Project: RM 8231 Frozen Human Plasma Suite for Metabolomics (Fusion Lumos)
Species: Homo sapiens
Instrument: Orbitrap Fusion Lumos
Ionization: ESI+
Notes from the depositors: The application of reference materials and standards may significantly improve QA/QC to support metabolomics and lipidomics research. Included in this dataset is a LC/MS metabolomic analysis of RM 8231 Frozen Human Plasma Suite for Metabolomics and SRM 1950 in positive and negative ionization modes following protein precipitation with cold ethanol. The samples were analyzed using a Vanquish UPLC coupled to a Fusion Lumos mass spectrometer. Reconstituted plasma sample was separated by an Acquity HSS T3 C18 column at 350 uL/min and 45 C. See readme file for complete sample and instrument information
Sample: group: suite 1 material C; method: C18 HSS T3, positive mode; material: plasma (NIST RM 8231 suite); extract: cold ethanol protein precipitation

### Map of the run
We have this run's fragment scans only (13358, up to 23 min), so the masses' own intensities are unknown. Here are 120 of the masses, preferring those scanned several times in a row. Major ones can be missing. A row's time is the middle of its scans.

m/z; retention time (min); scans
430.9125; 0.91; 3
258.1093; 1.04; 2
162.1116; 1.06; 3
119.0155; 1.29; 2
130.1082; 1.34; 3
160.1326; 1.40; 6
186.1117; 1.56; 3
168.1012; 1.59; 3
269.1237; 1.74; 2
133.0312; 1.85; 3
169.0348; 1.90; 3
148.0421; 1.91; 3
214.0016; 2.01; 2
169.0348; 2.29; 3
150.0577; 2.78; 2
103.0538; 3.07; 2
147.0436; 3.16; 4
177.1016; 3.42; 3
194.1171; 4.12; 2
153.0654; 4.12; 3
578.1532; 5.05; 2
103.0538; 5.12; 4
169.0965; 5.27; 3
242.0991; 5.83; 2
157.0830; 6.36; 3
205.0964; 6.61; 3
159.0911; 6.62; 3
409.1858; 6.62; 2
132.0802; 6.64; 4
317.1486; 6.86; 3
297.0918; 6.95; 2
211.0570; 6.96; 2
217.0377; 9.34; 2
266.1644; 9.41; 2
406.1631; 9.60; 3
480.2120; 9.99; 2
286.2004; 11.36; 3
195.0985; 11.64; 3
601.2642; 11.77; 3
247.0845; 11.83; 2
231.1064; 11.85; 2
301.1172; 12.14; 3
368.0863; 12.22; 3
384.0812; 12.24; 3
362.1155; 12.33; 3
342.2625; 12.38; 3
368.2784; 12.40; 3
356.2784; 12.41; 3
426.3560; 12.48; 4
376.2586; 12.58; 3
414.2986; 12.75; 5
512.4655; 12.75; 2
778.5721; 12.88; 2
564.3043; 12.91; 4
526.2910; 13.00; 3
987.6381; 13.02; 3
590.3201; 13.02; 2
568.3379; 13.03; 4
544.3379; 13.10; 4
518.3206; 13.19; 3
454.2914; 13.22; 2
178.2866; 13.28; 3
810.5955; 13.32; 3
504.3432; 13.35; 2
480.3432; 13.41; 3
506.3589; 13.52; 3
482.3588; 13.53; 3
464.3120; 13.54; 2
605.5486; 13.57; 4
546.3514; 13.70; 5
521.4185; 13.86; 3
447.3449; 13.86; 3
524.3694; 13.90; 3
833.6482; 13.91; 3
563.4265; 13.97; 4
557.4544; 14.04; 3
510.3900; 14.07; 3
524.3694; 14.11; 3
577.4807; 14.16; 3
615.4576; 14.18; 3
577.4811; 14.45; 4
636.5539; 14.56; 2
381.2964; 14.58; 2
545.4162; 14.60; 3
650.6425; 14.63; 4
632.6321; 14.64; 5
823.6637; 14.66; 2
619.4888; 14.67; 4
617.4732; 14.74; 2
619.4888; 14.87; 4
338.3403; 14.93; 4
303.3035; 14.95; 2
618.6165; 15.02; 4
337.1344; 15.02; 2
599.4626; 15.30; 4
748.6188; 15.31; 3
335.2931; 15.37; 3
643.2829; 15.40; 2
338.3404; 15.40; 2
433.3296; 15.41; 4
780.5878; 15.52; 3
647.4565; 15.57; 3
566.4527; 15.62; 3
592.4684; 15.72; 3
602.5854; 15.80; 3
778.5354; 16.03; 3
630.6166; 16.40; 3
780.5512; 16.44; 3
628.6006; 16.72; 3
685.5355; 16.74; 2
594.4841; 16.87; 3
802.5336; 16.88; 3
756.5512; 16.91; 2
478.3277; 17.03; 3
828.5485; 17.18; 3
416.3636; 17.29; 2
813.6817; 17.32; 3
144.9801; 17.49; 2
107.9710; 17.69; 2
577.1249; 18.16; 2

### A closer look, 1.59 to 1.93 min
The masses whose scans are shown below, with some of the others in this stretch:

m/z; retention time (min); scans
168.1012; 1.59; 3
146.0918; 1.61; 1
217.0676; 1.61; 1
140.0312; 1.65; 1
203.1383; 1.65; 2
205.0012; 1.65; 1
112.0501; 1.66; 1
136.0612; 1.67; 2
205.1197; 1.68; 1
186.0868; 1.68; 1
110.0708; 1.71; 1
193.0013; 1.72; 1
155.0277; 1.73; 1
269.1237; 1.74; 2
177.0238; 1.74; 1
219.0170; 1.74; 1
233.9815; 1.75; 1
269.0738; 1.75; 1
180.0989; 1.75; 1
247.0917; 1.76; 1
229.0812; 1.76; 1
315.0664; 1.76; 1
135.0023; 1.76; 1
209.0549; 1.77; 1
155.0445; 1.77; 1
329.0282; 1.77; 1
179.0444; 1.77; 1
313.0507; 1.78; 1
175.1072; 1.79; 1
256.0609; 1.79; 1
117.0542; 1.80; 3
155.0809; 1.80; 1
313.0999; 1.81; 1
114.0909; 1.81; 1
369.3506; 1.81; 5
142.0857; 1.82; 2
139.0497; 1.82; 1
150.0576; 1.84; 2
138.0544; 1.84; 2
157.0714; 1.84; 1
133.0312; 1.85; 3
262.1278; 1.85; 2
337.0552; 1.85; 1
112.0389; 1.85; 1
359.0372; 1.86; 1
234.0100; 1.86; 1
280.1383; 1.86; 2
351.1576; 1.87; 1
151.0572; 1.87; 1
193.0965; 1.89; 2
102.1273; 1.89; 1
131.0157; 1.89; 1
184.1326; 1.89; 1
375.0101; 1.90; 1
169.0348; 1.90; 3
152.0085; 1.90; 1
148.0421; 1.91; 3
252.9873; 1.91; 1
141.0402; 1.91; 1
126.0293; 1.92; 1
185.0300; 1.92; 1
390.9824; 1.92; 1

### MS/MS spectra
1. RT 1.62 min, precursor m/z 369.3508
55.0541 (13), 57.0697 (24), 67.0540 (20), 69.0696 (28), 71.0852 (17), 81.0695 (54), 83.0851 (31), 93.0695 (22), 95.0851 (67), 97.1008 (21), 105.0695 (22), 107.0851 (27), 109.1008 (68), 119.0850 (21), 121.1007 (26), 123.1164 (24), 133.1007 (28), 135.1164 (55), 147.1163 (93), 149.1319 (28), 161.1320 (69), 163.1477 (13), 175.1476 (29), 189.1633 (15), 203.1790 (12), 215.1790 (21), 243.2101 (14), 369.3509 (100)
Composition C27H45+; not identified further. Confidence 1.00.
Assigned peaks:
- 369.3509 C27H45+ (precursor)
- 203.1790 C15H23+
- 189.1633 C14H21+
- 175.1476 C13H19+
- 163.1477 C12H19+
- 161.1320 C12H17+
- 149.1319 C11H17+
- 147.1163 C11H15+
- 135.1164 C10H15+
- 133.1007 C10H13+
- 123.1164 C9H15+
- 121.1007 C9H13+
- 119.0850 C9H11+
- 109.1008 C8H13+
- 107.0851 C8H11+
- 105.0695 C8H9+
- 97.1008 C7H13+
- 95.0851 C7H11+
- 93.0695 C7H9+
- 83.0851 C6H11+
- 81.0695 C6H9+
- 71.0852 C5H11+
- 69.0696 C5H9+
- 67.0540 C5H7+
- 57.0697 C4H9+
- 55.0541 C4H7+
Candidates, with the chance of each:
- 18% Cholestan-3-One, CC(C)CCCC(C)C1CCC2C3CCC4CC(=O)CCC4(C)C3CCC12C as [M+H-H2O]+
- 7% 5-beta-cholestan-3-beta,6-beta-diol, CC(C)CCCC(C)C1CCC2C3CC(O)C4CC(O)CCC4(C)C3CCC12C as [M+H-2H2O]+
- 6% 5beta-cholestane-3alpha,7alpha-diol, CC(C)CCCC(C)C1CCC2C3C(O)CC4CC(O)CCC4(C)C3CCC12C as [M+H-2H2O]+
- 6% 5alpha-Hydroxycholesterol, CC(C)CCCC(C)C1CCC2C3CCC4(O)CC(O)CCC4(C)C3CCC12C as [M+H-2H2O]+
- 5% CC(C)CCCC(C)C1CCC2C3CCC4CC(O)CC(O)C4(C)C3CCC12C as [M+H-2H2O]+
- 58% none of these

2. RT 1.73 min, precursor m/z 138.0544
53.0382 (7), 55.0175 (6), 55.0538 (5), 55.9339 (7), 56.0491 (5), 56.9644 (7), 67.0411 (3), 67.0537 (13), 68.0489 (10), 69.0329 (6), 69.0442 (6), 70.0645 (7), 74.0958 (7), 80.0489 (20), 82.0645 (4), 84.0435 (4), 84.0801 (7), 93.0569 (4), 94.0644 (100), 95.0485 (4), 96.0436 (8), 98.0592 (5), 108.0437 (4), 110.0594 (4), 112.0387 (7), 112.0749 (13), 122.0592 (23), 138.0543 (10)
Composition C7H8NO2+; not identified further. Confidence 1.00.
Assigned peaks:
- 138.0543 C7H8NO2+ (precursor)
- 112.0387 C5H6NO2+
- 108.0437 C6H6NO+
- 96.0436 C5H6NO+
- 94.0644 C6H8N+
- 80.0489 C5H6N+
- 69.0329 C4H5O+
- 68.0489 C4H6N+
- 67.0537 C5H7+
- 56.0491 C3H6N+
- 55.0538 C4H7+
- 55.0175 C3H3O+
- 53.0382 C4H5+

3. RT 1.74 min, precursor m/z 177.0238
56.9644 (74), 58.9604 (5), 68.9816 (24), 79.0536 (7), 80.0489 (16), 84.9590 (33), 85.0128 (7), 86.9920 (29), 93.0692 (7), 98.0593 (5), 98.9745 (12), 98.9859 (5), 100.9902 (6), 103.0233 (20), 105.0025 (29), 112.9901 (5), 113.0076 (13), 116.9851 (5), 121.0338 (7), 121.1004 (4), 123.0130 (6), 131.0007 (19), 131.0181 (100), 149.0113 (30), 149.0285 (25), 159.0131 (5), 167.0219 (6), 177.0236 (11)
Mass differences fit CO to 149.0285, CH2O2 to 131.0181, CH2O2 + H2O to 113.0076, C2H2O3 to 103.0233.

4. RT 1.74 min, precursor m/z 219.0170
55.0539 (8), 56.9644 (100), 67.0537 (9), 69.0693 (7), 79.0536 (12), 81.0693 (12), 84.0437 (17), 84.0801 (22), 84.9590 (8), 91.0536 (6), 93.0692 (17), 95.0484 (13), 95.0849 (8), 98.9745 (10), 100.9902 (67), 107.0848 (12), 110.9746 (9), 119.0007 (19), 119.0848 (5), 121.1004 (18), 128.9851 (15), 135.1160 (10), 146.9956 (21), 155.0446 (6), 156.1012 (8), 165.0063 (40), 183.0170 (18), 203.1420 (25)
Mass differences fit C6H10O5 to 56.9644. Small ions: 84.0437 C4H6NO+, 67.0537 C5H7+, 55.0539 C4H7+. Often a marker: 84.0437 (glutamate or glutamine fragment); isomers are possible.

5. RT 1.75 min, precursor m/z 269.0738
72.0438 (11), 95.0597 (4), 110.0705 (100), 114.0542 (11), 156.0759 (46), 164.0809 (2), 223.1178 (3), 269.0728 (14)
Composition C9H14N2NaO6+; not identified further. Another ion of the same compound would help confirm this.

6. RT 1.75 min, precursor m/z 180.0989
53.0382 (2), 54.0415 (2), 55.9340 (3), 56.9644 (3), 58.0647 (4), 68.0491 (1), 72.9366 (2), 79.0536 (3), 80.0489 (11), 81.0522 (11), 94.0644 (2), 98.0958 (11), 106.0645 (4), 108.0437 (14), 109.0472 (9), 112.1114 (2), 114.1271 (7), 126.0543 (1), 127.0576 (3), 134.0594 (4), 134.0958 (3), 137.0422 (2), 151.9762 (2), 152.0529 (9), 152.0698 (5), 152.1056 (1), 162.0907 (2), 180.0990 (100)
Composition C8H15NNaO2+; not identified further. Another ion of the same compound would help confirm this.

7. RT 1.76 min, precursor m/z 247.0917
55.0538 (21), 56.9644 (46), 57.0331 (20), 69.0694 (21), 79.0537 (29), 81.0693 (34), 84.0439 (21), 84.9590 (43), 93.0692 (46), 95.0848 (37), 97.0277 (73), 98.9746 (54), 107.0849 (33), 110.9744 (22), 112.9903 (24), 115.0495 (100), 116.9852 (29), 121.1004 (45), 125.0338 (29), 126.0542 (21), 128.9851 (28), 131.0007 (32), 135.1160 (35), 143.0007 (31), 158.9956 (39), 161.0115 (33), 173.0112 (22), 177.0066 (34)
Likely 5,6-Dihydrouridine, O=C1CCN(C2OC(CO)C(O)C2O)C(=O)N1 (C9H14N2O6, [M+H]+). Confidence 0.76.
Assigned peaks:
- 126.0542 C6H8NO2+
- 125.0338 C5H5N2O2+
- 115.0495 C4H7N2O2+ (*N1CCC(=O)NC1=O)
- 107.0849 C8H11+
- 97.0277 C5H5O2+
- 95.0848 C7H11+
- 93.0692 C7H9+
- 84.0439 C4H6NO+
- 81.0693 C6H9+
- 79.0537 C6H7+
- 69.0694 C5H9+
- 57.0331 C3H5O+
- 55.0538 C4H7+
Candidates for C9H14N2O6 [M+H]+, with the chance of each:
- 76% 5,6-Dihydrouridine, O=C1CCN(C2OC(CO)C(O)C2O)C(=O)N1
- 24% none of these

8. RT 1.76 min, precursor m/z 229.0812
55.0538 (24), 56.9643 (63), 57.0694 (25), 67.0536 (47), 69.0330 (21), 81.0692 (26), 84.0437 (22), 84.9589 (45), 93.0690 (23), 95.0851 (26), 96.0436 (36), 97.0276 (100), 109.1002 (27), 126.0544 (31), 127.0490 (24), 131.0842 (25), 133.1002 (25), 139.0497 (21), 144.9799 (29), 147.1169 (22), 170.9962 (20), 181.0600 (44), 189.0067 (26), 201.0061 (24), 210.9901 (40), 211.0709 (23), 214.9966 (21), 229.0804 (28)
Likely 5,6-Dihydrouridine, O=C1CCN(C2OC(CO)C(O)C2O)C(=O)N1 or a close isomer (C9H14N2O6, [M+H-H2O]+). Confidence 0.74.
Assigned peaks:
- 229.0804 C9H13N2O5+ (precursor)
- 211.0709 C9H11N2O4+
- 181.0600 C8H9N2O3+
- 139.0497 C6H7N2O2+
- 127.0490 C5H7N2O2+
- 126.0544 C6H8NO2+
- 109.1002 C8H13+
- 97.0276 C5H5O2+
- 96.0436 C5H6NO+
- 95.0851 C7H11+
- 93.0690 C7H9+
- 84.0437 C4H6NO+
- 81.0692 C6H9+
- 69.0330 C4H5O+
- 67.0536 C5H7+
- 57.0694 C4H9+
- 55.0538 C4H7+
Candidates, with the chance of each:
- 44% 5,6-Dihydrouridine, O=C1CCN(C2OC(CO)C(O)C2O)C(=O)N1 as [M+H-H2O]+
- 10% O=C1CCN2C(=N1)OC1C(O)C(CO)OC12 as [M+H]+
- 46% none of these

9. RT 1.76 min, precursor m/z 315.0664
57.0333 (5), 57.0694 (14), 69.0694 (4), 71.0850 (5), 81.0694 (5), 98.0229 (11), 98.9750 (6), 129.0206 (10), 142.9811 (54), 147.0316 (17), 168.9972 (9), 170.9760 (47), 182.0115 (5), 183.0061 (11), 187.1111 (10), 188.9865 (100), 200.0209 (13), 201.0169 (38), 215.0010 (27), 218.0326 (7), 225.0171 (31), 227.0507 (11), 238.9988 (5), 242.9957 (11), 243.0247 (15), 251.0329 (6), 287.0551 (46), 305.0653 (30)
Small ions: 98.0229 C4H4NO2+, 81.0694 C6H9+, 57.0694 C4H9+, 57.0333 C3H5O+.

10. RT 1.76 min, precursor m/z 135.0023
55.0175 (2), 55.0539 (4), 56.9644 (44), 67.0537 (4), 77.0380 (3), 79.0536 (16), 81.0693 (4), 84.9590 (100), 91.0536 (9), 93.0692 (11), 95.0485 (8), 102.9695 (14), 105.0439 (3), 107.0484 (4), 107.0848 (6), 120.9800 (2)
No confident match or formula.

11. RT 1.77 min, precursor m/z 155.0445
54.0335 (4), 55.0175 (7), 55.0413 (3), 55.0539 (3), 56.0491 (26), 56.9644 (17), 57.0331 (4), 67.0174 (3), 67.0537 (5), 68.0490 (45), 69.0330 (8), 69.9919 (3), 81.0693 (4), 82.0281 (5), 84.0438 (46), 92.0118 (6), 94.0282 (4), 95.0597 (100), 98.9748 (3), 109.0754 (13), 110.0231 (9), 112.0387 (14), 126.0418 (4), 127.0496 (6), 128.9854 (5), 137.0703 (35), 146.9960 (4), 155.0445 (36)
Composition C6H7N2O3+; not identified further. Confidence 1.00.
Assigned peaks:
- 155.0445 C6H7N2O3+ (precursor)
- 127.0496 C5H7N2O2+
- 112.0387 C5H6NO2+
- 110.0231 C5H4NO2+
- 84.0438 C4H6NO+
- 82.0281 C4H4NO+
- 69.0330 C4H5O+
- 68.0490 C4H6N+
- 67.0537 C5H7+
- 57.0331 C3H5O+
- 56.0491 C3H6N+
- 55.0175 C3H3O+
- 54.0335 C3H4N+

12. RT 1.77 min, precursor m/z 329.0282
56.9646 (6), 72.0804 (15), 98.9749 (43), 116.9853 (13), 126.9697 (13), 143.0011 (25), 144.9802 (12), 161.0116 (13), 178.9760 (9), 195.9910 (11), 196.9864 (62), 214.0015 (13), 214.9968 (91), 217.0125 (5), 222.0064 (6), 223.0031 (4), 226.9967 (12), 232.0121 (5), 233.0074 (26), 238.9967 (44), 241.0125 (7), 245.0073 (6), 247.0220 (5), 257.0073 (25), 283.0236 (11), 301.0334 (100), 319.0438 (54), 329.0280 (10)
Reads as metal adduct ion. Confidence 0.74.

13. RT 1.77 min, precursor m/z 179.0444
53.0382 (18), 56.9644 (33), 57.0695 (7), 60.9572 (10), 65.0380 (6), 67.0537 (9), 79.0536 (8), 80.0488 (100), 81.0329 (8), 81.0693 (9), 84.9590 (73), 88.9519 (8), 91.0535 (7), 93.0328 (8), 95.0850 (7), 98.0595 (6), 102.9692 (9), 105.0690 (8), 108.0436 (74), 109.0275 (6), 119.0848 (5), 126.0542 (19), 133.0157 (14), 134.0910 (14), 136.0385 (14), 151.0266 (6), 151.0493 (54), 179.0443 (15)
Best ion formula, uncertain: C8H7N2O3+. Confidence 0.78.
Assigned peaks:
- 179.0443 C8H7N2O3+ (precursor)
- 151.0493 C7H7N2O2+
- 136.0385 C7H6NO2+
- 109.0275 C6H5O2+
- 108.0436 C6H6NO+
- 93.0328 C6H5O+
- 91.0535 C7H7+
- 81.0329 C5H5O+
- 80.0488 C5H6N+
- 79.0536 C6H7+
- 67.0537 C5H7+
- 65.0380 C5H5+
- 53.0382 C4H5+
Candidates for C8H8N2O4 [M+H-H2O]+, with the chance of each:
- 10% 4-(2,4-dioxo-1H-pyrimidin-5-yl)but-3-enoic acid, O=C(O)CC=Cc1c[nH]c(=O)[nH]c1=O
- 90% none of these

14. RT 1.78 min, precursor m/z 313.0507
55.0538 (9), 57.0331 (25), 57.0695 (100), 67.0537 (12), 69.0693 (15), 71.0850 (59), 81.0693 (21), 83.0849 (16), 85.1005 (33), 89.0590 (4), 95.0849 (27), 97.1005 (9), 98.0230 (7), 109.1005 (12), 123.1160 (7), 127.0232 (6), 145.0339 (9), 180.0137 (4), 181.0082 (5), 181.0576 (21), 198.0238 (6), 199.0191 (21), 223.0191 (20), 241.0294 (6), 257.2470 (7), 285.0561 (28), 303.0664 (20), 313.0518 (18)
Mass differences fit CO to 285.0561. Small ions: 109.1005 C8H13+, 98.0230 C4H4NO2+, 97.1005 C7H13+, 95.0849 C7H11+, 85.1005 C6H13+, 83.0849 C6H11+, 81.0693 C6H9+, 71.0850 C5H11+, 69.0693 C5H9+, 67.0537 C5H7+, 57.0695 C4H9+, 57.0331 C3H5O+, 55.0538 C4H7+. Tentative formulas, best first: C9H17N2O6S2+ 0.13.

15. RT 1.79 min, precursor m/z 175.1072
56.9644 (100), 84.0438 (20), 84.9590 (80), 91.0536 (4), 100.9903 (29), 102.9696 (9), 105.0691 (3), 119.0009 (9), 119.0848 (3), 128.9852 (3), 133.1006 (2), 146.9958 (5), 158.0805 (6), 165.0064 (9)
Composition C7H15N2O3+; not identified further. Some main peaks are unassigned, so the spectrum may be mixed.

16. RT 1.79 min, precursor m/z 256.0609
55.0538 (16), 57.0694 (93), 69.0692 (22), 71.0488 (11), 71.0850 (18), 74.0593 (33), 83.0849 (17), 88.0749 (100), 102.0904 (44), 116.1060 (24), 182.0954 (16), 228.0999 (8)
Small ions: 102.0904 C5H12NO+, 88.0749 C4H10NO+, 74.0593 C3H8NO+, 71.0488 C4H7O+, 55.0538 C4H7+. Tentative formulas, best first: C9H15NNaO4S+ 0.12.

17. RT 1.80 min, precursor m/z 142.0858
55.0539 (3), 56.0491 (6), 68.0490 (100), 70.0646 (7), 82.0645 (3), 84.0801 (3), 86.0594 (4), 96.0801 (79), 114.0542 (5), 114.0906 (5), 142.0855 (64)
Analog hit: Pipecolic acid | O=C(O)C1CCCCN1 | [M+H]+ | delta +12.0000 | +C. Formula C7H11NO2, [M+H]+. The link is tentative.
Assigned peaks:
- 142.0855 C7H12NO2+ (precursor)
- 96.0801 C6H10N+
- 84.0801 C5H10N+
- 82.0645 C5H8N+
- 68.0490 C4H6N+
- 56.0491 C3H6N+
- 55.0539 C4H7+

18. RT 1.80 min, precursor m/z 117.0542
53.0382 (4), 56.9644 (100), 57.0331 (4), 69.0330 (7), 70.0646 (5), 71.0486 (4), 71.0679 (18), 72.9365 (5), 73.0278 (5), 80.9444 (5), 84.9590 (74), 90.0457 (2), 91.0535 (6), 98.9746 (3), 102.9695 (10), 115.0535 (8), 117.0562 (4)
Best ion formula, uncertain: C5H9O3+. This spectrum alone may not be enough to confirm it. Some main peaks are unassigned, so the spectrum may be mixed.

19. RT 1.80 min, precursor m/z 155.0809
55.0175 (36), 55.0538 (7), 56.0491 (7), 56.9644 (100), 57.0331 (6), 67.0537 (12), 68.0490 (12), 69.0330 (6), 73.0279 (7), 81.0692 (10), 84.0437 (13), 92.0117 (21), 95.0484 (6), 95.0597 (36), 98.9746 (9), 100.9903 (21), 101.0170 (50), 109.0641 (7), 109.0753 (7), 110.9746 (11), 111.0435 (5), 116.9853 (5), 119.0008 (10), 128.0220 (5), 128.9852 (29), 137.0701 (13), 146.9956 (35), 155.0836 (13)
C7H11N2O2+; most likely C7H10N2O2 as [M+H]+. No structure assigned. Some main peaks are unassigned, so the spectrum may be mixed.

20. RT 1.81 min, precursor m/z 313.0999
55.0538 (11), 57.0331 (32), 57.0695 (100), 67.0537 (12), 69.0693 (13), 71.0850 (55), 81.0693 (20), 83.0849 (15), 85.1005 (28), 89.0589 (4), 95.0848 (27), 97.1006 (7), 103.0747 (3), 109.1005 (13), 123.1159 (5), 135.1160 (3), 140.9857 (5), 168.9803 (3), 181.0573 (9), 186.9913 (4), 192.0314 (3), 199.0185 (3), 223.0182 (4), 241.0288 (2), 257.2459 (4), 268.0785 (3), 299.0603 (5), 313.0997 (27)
Small ions: 109.1005 C8H13+, 97.1006 C7H13+, 95.0848 C7H11+, 85.1005 C6H13+, 83.0849 C6H11+, 81.0693 C6H9+, 71.0850 C5H11+, 69.0693 C5H9+, 67.0537 C5H7+, 57.0695 C4H9+, 57.0331 C3H5O+, 55.0538 C4H7+. Tentative formulas, best first: C11H18N2NaO7+ 0.17; C17H17N2O2S+ 0.12.

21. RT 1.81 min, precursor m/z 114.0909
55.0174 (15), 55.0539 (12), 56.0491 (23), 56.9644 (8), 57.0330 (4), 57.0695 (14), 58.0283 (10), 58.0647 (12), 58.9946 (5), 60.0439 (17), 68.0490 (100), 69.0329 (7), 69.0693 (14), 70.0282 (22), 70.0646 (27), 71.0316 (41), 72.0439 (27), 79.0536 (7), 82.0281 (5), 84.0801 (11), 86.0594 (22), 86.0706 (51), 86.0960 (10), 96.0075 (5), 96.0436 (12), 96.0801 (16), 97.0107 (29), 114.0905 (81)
C6H12NO+; most likely C6H11NO as [M+H]+. No structure assigned. Confidence 0.70.
Assigned peaks:
- 114.0905 C6H12NO+ (precursor)
- 96.0801 C6H10N+
- 86.0960 C5H12N+
- 86.0594 C4H8NO+
- 84.0801 C5H10N+
- 79.0536 C6H7+
- 72.0439 C3H6NO+
- 70.0646 C4H8N+
- 70.0282 C3H4NO+
- 69.0693 C5H9+
- 69.0329 C4H5O+
- 68.0490 C4H6N+
- 60.0439 C2H6NO+
- 58.0647 C3H8N+
- 58.0283 C2H4NO+
- 57.0695 C4H9+
- 57.0330 C3H5O+
- 56.0491 C3H6N+
- 55.0539 C4H7+
- 55.0174 C3H3O+
Candidates for C6H11NO [M+H]+, with the chance of each:
- 16% Caprolactam, OC1=NCCCCC1
- 5% 2-imino-4-methylpentanal, CC(C)CC(=N)C=O
- 5% 2-iminohexanal, CCCCC(=N)C=O
- 74% none of these

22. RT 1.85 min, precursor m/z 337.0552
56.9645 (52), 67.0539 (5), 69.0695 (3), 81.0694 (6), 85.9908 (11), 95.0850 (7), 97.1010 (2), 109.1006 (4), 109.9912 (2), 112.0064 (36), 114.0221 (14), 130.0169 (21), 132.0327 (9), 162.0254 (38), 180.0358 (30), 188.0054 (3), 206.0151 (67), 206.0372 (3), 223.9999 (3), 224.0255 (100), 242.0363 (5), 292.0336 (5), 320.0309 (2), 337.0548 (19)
Small ions: 95.0850 C7H11+, 81.0694 C6H9+.

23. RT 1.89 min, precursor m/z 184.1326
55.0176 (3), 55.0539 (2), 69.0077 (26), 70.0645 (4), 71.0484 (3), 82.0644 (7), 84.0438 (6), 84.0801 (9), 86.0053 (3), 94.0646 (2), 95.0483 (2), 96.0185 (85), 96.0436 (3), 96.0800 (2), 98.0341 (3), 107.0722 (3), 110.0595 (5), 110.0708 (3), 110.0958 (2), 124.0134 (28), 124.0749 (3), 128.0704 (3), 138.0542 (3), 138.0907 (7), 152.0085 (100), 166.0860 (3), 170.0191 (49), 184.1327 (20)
Composition C10H18NO2+; not identified further. A better scan would help confirm this. Some main peaks are unassigned, so the spectrum may be mixed.

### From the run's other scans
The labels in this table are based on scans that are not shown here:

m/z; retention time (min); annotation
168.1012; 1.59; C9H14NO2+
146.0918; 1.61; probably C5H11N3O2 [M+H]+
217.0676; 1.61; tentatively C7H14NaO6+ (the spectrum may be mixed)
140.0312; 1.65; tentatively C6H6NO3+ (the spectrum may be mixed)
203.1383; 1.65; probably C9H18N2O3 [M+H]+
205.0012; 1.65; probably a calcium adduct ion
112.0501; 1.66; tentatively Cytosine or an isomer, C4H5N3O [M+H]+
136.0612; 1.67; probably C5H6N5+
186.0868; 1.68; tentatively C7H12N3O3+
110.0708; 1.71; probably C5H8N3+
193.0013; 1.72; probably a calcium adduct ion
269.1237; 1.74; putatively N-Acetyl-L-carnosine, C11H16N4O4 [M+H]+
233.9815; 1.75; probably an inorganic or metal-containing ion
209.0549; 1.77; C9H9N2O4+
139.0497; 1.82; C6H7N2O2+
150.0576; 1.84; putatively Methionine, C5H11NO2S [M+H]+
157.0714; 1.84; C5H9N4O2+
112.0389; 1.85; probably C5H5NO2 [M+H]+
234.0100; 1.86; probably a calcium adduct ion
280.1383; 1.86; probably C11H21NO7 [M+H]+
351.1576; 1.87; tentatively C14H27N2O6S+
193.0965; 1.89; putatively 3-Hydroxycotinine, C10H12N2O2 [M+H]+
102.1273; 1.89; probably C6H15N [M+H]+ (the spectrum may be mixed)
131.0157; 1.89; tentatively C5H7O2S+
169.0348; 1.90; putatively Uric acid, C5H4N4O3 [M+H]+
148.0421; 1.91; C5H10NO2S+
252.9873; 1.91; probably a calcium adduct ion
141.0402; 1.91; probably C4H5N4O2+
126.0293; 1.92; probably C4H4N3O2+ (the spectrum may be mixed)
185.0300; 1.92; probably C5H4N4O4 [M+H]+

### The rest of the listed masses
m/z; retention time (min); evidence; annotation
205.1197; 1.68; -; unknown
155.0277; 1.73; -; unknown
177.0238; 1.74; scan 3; unknown
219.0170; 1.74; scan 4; unknown
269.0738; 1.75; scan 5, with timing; probably [M+Na]+ of the molecule that gives 247.0917 (likely 5,6-Dihydrouridine)
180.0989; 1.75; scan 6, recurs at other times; probably C8H15NNaO2+ (perhaps background, or a peak's tail)
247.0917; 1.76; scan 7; likely 5,6-Dihydrouridine, C9H14N2O6 [M+H]+
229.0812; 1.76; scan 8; likely 5,6-Dihydrouridine or an isomer, C9H14N2O6 [M+H-H2O]+
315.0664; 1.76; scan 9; unknown
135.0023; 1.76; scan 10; unknown
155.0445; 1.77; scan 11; C6H7N2O3+
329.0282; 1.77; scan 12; probably a metal adduct ion
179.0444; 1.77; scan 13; tentatively C8H7N2O3+
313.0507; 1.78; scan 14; unknown
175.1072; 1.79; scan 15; probably C7H15N2O3+ (the spectrum may be mixed)
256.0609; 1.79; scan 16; unknown
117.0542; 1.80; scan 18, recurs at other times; tentatively C5H9O3+ (the spectrum may be mixed) (perhaps background, or a peak's tail)
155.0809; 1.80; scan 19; probably C7H10N2O2 [M+H]+ (the spectrum may be mixed)
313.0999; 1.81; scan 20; unknown
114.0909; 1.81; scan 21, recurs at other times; probably C6H11NO [M+H]+ (perhaps background, or a peak's tail)
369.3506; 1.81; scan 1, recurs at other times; C27H45+ (perhaps background, or a peak's tail)
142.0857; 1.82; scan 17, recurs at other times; probably C7H11NO2 [M+H]+ (perhaps background, or a peak's tail)
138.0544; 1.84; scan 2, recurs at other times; C7H8NO2+ (perhaps background, or a peak's tail)
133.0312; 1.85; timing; probably [M+H-NH3]+ of the molecule that gives 150.0576 (putatively Methionine)
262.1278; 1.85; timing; probably [M+H-H2O]+ of the molecule that gives 280.1383 (C11H21NO7)
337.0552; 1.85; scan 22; unknown
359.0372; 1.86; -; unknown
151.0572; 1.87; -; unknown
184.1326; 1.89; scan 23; probably C10H18NO2+ (the spectrum may be mixed)
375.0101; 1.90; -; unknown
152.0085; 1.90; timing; probably [M+H-NH3]+ of the molecule that gives 169.0348 (putatively Uric acid)
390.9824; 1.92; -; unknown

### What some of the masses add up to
- At 1.76 min, 2 masses probably come from one molecule, likely 5,6-Dihydrouridine (C9H14N2O6): 247.0917 [M+H]+ and 269.0738 [M+Na]+.
- At 1.84 min, 2 masses probably come from one molecule, putatively Methionine (C5H11NO2S): 150.0576 [M+H]+ and 133.0312 [M+H-NH3]+.
- At 1.86 min, 2 masses probably come from one molecule, C11H21NO7: 280.1383 [M+H]+ and 262.1278 [M+H-H2O]+.
- At 1.90 min, 2 masses probably come from one molecule, putatively Uric acid (C5H4N4O3): 169.0348 [M+H]+ and 152.0085 [M+H-NH3]+.